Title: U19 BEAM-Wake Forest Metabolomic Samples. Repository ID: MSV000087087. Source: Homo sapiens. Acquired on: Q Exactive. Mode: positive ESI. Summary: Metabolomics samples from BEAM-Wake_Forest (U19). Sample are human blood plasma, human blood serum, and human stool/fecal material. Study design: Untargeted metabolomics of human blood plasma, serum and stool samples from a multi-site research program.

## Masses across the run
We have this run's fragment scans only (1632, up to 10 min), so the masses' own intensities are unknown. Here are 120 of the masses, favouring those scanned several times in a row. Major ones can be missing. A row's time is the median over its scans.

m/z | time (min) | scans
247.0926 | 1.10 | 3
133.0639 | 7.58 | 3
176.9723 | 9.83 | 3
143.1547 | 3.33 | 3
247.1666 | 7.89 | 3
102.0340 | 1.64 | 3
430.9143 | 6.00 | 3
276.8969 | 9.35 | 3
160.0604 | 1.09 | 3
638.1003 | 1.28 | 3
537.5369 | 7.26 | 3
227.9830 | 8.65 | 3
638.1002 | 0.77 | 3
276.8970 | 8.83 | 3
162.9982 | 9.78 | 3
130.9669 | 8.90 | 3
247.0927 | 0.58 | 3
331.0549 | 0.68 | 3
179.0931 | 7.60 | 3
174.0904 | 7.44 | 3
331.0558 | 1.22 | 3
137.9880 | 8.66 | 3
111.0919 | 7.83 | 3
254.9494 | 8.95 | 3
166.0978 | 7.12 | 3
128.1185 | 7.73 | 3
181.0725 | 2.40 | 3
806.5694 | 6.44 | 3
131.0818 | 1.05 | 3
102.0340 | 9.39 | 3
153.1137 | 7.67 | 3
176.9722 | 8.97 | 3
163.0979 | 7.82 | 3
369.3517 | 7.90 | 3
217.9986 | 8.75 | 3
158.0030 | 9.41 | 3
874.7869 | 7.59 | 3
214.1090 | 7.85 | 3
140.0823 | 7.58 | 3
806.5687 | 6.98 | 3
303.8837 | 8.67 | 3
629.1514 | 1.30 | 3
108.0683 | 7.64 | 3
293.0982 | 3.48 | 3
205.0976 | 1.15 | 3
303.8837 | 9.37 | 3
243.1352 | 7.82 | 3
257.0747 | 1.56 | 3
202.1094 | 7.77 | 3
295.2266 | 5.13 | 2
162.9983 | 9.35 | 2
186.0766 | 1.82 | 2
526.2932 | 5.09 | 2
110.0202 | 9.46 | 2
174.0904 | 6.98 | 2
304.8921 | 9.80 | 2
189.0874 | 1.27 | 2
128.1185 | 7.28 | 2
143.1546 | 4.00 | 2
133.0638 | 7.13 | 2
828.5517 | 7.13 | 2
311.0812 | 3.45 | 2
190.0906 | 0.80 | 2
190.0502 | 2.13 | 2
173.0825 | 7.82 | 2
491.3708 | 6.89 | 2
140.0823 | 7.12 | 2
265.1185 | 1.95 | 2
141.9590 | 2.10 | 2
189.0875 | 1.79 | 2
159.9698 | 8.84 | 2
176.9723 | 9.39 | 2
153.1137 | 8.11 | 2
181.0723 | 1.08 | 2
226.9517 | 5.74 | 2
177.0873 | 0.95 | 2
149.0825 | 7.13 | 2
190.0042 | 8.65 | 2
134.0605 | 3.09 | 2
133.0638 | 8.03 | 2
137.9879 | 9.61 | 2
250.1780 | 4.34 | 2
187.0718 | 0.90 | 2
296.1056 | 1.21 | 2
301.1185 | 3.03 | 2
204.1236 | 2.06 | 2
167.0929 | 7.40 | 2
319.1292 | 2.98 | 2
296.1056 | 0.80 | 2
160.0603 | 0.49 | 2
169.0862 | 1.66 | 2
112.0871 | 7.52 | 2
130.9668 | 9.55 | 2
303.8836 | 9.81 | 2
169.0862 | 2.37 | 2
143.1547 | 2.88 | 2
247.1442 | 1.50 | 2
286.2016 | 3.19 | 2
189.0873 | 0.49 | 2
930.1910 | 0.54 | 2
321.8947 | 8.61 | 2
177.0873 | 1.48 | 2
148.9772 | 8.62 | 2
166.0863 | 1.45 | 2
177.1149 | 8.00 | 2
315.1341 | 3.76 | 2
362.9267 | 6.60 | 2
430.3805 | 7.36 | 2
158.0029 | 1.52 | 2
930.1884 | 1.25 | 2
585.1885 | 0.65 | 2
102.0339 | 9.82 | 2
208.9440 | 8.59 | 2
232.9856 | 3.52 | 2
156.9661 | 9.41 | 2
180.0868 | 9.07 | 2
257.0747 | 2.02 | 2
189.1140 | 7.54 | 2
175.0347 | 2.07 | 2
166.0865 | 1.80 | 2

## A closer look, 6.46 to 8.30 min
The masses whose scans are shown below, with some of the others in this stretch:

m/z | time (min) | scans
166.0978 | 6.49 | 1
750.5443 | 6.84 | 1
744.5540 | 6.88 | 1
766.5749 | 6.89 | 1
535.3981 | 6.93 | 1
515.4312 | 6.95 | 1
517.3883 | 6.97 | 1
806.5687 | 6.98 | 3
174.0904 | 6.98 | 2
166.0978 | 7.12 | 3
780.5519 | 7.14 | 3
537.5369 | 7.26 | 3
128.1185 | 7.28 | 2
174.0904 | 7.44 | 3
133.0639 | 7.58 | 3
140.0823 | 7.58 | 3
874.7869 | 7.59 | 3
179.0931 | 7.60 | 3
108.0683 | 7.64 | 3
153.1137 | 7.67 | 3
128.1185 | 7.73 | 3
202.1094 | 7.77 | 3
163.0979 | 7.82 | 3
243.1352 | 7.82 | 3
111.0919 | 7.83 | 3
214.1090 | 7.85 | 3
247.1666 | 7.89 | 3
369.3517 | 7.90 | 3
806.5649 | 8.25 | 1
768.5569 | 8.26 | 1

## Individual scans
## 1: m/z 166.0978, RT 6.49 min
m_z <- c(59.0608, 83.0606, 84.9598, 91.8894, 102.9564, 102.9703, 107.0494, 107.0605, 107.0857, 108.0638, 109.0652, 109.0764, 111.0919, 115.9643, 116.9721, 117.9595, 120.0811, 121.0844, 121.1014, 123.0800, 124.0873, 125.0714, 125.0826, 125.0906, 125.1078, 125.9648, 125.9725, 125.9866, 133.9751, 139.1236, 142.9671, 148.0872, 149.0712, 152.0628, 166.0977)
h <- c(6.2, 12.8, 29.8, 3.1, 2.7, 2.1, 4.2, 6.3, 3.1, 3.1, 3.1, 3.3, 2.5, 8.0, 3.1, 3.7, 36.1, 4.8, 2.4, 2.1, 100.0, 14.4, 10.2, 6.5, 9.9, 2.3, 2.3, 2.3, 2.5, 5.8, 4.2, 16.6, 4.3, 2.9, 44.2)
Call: C8H12N3O+; most likely C8H11N3O as [M+H]+. No structure assigned.
Possible structures for C8H11N3O [M+H]+ (probability):
0.08 N-(1,4,5,6-tetrahydrocyclopenta[d]imidazol-2-yl)acetamide, CC(=O)Nc1nc2c([nH]1)CCC2
0.05 CC(=O)Nc1cc(C)cc(N)n1 (in silico)
0.03 CC(=O)Nc1ccc(C)c(N)n1 (in silico)
0.84 other
Peak formulas, by exact mass:
166.0977 C8H12N3O+ (precursor)
149.0712 C8H9N2O+ loss of NH3
148.0872 C8H10N3+ loss of H2O
125.0714 C6H9N2O+ loss of C2H3N
124.0873 C6H10N3+ loss of C2H2O
107.0605 C6H7N2+ loss of C2H5NO
107.0494 C7H7O+ loss of CH5N3
83.0606 C4H7N2+ loss of C4H5NO
59.0608 C2H7N2+ loss of C6H5NO

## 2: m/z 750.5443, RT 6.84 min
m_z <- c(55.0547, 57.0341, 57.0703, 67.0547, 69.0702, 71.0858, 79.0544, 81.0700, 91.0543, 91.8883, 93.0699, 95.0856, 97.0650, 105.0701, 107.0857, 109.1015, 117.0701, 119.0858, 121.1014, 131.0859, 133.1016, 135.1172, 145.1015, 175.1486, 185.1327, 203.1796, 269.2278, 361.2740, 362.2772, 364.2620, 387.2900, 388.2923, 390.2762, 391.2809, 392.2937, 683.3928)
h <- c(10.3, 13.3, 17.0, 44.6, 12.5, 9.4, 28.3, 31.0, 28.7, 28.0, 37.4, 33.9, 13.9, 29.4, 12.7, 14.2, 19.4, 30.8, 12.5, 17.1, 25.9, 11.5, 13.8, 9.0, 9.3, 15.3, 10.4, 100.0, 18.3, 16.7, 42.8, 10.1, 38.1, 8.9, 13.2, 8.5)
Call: Tentative: PE O-38:6 (C43H76NO7P, [M+H]+). Class: ether phosphatidylethanolamine.
Peak formulas, by exact mass:
390.2762 C24H38O4+•
387.2900 C25H39O3+
364.2620 C18H39NO4P+
361.2740 C23H37O3+
269.2278 C20H29+
203.1796 C15H23+
185.1327 C14H17+
145.1015 C11H13+
135.1172 C10H15+
133.1016 C10H13+
131.0859 C10H11+
121.1014 C9H13+
119.0858 C9H11+
117.0701 C9H9+
109.1015 C8H13+
107.0857 C8H11+
105.0701 C8H9+
97.0650 C6H9O+
95.0856 C7H11+
93.0699 C7H9+
91.0543 C7H7+
81.0700 C6H9+
79.0544 C6H7+
67.0547 C5H7+

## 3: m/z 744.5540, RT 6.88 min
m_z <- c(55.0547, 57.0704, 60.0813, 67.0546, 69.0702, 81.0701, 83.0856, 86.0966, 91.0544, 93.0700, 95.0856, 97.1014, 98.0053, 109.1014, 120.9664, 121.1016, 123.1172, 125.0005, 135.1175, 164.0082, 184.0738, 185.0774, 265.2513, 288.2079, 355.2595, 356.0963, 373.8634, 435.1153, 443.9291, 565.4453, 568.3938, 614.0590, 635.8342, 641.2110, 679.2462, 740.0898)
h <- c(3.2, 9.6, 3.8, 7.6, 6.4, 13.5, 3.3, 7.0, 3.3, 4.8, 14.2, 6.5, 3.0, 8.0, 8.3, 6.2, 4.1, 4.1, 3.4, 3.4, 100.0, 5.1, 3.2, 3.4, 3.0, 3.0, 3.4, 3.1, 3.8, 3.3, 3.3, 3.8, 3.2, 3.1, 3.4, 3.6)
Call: Ion formula C41H79NO8P+; adduct and structure open. Class: Glycerophospholipids.
Peak formulas, by exact mass:
184.0738 C5H15NO4P+
125.0005 C2H6O4P+
123.1172 C9H15+
121.1016 C9H13+
109.1014 C8H13+
97.1014 C7H13+
95.0856 C7H11+
93.0700 C7H9+
86.0966 C5H12N+
81.0701 C6H9+
69.0702 C5H9+
67.0546 C5H7+
57.0704 C4H9+

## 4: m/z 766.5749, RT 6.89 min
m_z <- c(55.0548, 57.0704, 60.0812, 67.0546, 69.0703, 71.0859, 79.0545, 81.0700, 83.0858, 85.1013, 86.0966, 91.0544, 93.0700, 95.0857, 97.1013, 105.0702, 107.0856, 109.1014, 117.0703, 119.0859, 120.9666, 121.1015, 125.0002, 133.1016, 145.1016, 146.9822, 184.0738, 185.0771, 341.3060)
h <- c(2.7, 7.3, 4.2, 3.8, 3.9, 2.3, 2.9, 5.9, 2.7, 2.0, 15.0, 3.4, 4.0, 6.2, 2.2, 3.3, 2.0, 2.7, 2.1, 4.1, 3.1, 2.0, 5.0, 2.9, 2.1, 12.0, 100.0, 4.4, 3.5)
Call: Ion formula C44H81NO7P+; adduct and structure open. Class: Glycerophospholipids.
Peak formulas, by exact mass:
184.0738 C5H15NO4P+
125.0002 C2H6O4P+
119.0859 C9H11+
95.0857 C7H11+
86.0966 C5H12N+
81.0700 C6H9+
60.0812 C3H10N+
57.0704 C4H9+

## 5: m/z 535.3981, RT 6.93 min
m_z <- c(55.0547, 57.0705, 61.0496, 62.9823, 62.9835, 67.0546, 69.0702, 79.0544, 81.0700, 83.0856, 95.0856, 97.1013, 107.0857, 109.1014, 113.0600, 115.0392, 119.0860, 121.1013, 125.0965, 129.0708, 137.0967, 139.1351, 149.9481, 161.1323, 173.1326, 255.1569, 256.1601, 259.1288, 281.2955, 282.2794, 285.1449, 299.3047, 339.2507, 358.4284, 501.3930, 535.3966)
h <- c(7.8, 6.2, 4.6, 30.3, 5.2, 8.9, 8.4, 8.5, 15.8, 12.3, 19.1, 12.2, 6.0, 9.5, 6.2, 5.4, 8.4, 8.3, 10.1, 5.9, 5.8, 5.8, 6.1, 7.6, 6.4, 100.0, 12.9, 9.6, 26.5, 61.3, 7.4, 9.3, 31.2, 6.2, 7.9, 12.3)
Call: Low-mass fragments fit 173.1326 C13H17+, 161.1323 C12H17+, 137.0967 C9H13O+, 125.0965 C8H13O+, 121.1013 C9H13+, 119.0860 C9H11+, 115.0392 C5H7O3+, 113.0600 C6H9O2+, 109.1014 C8H13+, 107.0857 C8H11+, 97.1013 C7H13+, 95.0856 C7H11+, 83.0856 C6H11+, 81.0700 C6H9+, 79.0544 C6H7+, 69.0702 C5H9+, 67.0546 C5H7+, 55.0547 C4H7+. No confident formula. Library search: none.

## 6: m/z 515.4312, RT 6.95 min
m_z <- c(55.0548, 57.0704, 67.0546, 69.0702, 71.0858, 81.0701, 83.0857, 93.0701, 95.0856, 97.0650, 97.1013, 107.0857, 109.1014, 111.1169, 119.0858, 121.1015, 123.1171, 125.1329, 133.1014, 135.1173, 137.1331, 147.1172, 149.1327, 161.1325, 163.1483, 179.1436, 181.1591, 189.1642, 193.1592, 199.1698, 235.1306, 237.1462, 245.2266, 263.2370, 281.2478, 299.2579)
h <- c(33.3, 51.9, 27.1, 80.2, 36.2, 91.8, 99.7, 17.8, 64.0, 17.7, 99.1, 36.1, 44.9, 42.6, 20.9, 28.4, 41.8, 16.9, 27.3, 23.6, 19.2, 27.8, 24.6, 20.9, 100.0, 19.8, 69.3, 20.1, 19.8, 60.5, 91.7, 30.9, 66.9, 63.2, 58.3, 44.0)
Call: Ion C30H59O6+; neutral C30H58O6, RDBE 2; structure open.
Peak formulas, by exact mass:
299.2579 C18H35O3+
281.2478 C18H33O2+
263.2370 C18H31O+
245.2266 C18H29+
199.1698 C12H23O2+
193.1592 C13H21O+
189.1642 C14H21+
181.1591 C12H21O+
179.1436 C12H19O+
163.1483 C12H19+
161.1325 C12H17+
149.1327 C11H17+
147.1172 C11H15+
137.1331 C10H17+
135.1173 C10H15+
133.1014 C10H13+
125.1329 C9H17+
123.1171 C9H15+
121.1015 C9H13+
119.0858 C9H11+
111.1169 C8H15+
109.1014 C8H13+
107.0857 C8H11+
97.1013 C7H13+
97.0650 C6H9O+
95.0856 C7H11+
93.0701 C7H9+
83.0857 C6H11+
81.0701 C6H9+
71.0858 C5H11+
69.0702 C5H9+
67.0546 C5H7+
57.0704 C4H9+
55.0548 C4H7+

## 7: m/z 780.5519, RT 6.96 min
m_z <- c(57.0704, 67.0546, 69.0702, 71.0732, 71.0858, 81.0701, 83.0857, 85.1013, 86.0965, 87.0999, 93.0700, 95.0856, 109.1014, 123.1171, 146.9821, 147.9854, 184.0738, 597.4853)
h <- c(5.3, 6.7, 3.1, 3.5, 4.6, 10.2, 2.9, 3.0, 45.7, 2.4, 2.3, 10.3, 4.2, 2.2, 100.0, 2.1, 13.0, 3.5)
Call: C42H80NNaO8P+; most likely C42H80NO8P as [M+Na]+. No structure assigned. Class: Glycerophospholipids.
Peak formulas, by exact mass:
146.9821 C2H5NaO4P+
109.1014 C8H13+
95.0856 C7H11+
86.0965 C5H12N+
81.0701 C6H9+
71.0858 C5H11+
67.0546 C5H7+
57.0704 C4H9+

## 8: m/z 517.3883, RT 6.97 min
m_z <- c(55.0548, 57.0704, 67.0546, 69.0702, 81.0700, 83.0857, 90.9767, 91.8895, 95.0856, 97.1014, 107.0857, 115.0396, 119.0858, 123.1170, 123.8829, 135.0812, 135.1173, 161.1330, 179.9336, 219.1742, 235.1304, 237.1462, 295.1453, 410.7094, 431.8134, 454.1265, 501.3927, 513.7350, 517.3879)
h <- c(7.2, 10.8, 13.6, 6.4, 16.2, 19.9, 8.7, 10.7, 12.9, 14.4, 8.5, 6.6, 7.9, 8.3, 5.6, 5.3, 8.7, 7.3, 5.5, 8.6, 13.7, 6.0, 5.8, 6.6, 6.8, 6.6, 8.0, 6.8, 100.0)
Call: Tentative composition C32H53O5+. A better scan would help confirm this.
Peak formulas, by exact mass:
517.3879 C32H53O5+ (precursor)
219.1742 C15H23O+
161.1330 C12H17+
135.1173 C10H15+
135.0812 C9H11O+
123.1170 C9H15+
119.0858 C9H11+
115.0396 C5H7O3+
107.0857 C8H11+
97.1014 C7H13+
95.0856 C7H11+
83.0857 C6H11+
81.0700 C6H9+
69.0702 C5H9+
67.0546 C5H7+
57.0704 C4H9+
55.0548 C4H7+

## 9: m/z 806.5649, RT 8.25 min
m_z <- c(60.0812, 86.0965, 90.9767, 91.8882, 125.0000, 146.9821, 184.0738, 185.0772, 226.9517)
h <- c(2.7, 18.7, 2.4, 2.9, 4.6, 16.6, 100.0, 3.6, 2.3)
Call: Tentative composition C44H82NNaO8P+. A better scan would help confirm this.
Peak formulas, by exact mass:
146.9821 C2H5NaO4P+
86.0965 C5H12N+

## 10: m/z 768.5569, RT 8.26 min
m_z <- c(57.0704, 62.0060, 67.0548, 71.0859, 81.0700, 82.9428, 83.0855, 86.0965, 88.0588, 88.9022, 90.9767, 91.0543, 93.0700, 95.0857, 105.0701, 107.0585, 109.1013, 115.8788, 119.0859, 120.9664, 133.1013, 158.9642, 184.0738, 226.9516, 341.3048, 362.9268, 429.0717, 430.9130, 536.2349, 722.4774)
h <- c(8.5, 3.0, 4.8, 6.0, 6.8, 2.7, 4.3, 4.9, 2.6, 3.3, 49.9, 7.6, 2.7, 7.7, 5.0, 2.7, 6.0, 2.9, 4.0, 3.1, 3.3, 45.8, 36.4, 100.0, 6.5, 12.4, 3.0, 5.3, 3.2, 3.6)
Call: Low-mass fragments fit 109.1013 C8H13+, 105.0701 C8H9+, 95.0857 C7H11+, 91.0543 C7H7+, 81.0700 C6H9+, 71.0859 C5H11+, 57.0704 C4H9+. No confident formula. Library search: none.

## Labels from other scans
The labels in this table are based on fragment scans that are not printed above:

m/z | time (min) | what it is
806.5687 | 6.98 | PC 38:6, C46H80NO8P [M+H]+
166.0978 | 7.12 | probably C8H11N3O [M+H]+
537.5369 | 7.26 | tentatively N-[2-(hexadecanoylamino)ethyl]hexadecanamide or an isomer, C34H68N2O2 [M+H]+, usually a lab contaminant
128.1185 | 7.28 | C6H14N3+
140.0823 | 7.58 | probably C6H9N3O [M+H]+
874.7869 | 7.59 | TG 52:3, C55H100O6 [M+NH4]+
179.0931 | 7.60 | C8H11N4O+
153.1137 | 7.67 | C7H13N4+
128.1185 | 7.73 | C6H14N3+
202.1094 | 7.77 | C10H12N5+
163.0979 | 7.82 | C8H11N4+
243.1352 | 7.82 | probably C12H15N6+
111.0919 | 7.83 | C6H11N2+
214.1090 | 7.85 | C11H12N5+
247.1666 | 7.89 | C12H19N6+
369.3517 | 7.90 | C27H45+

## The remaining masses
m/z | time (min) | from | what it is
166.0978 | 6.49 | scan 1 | probably C8H11N3O [M+H]+
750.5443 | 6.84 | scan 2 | tentatively PE O-38:6 or an isomer, C43H76NO7P [M+H]+
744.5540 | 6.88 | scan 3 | C41H79NO8P+
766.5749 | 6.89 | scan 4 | C44H81NO7P+
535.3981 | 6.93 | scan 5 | unknown
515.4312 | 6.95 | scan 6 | C30H59O6+
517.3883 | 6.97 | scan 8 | tentatively C32H53O5+
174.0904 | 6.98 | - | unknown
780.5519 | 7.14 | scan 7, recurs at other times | probably C42H80NO8P [M+Na]+ (perhaps background, or a peak's tail)
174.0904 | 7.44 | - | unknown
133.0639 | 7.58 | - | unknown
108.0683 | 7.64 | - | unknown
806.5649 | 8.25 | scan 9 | tentatively C44H82NNaO8P+
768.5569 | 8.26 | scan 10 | unknown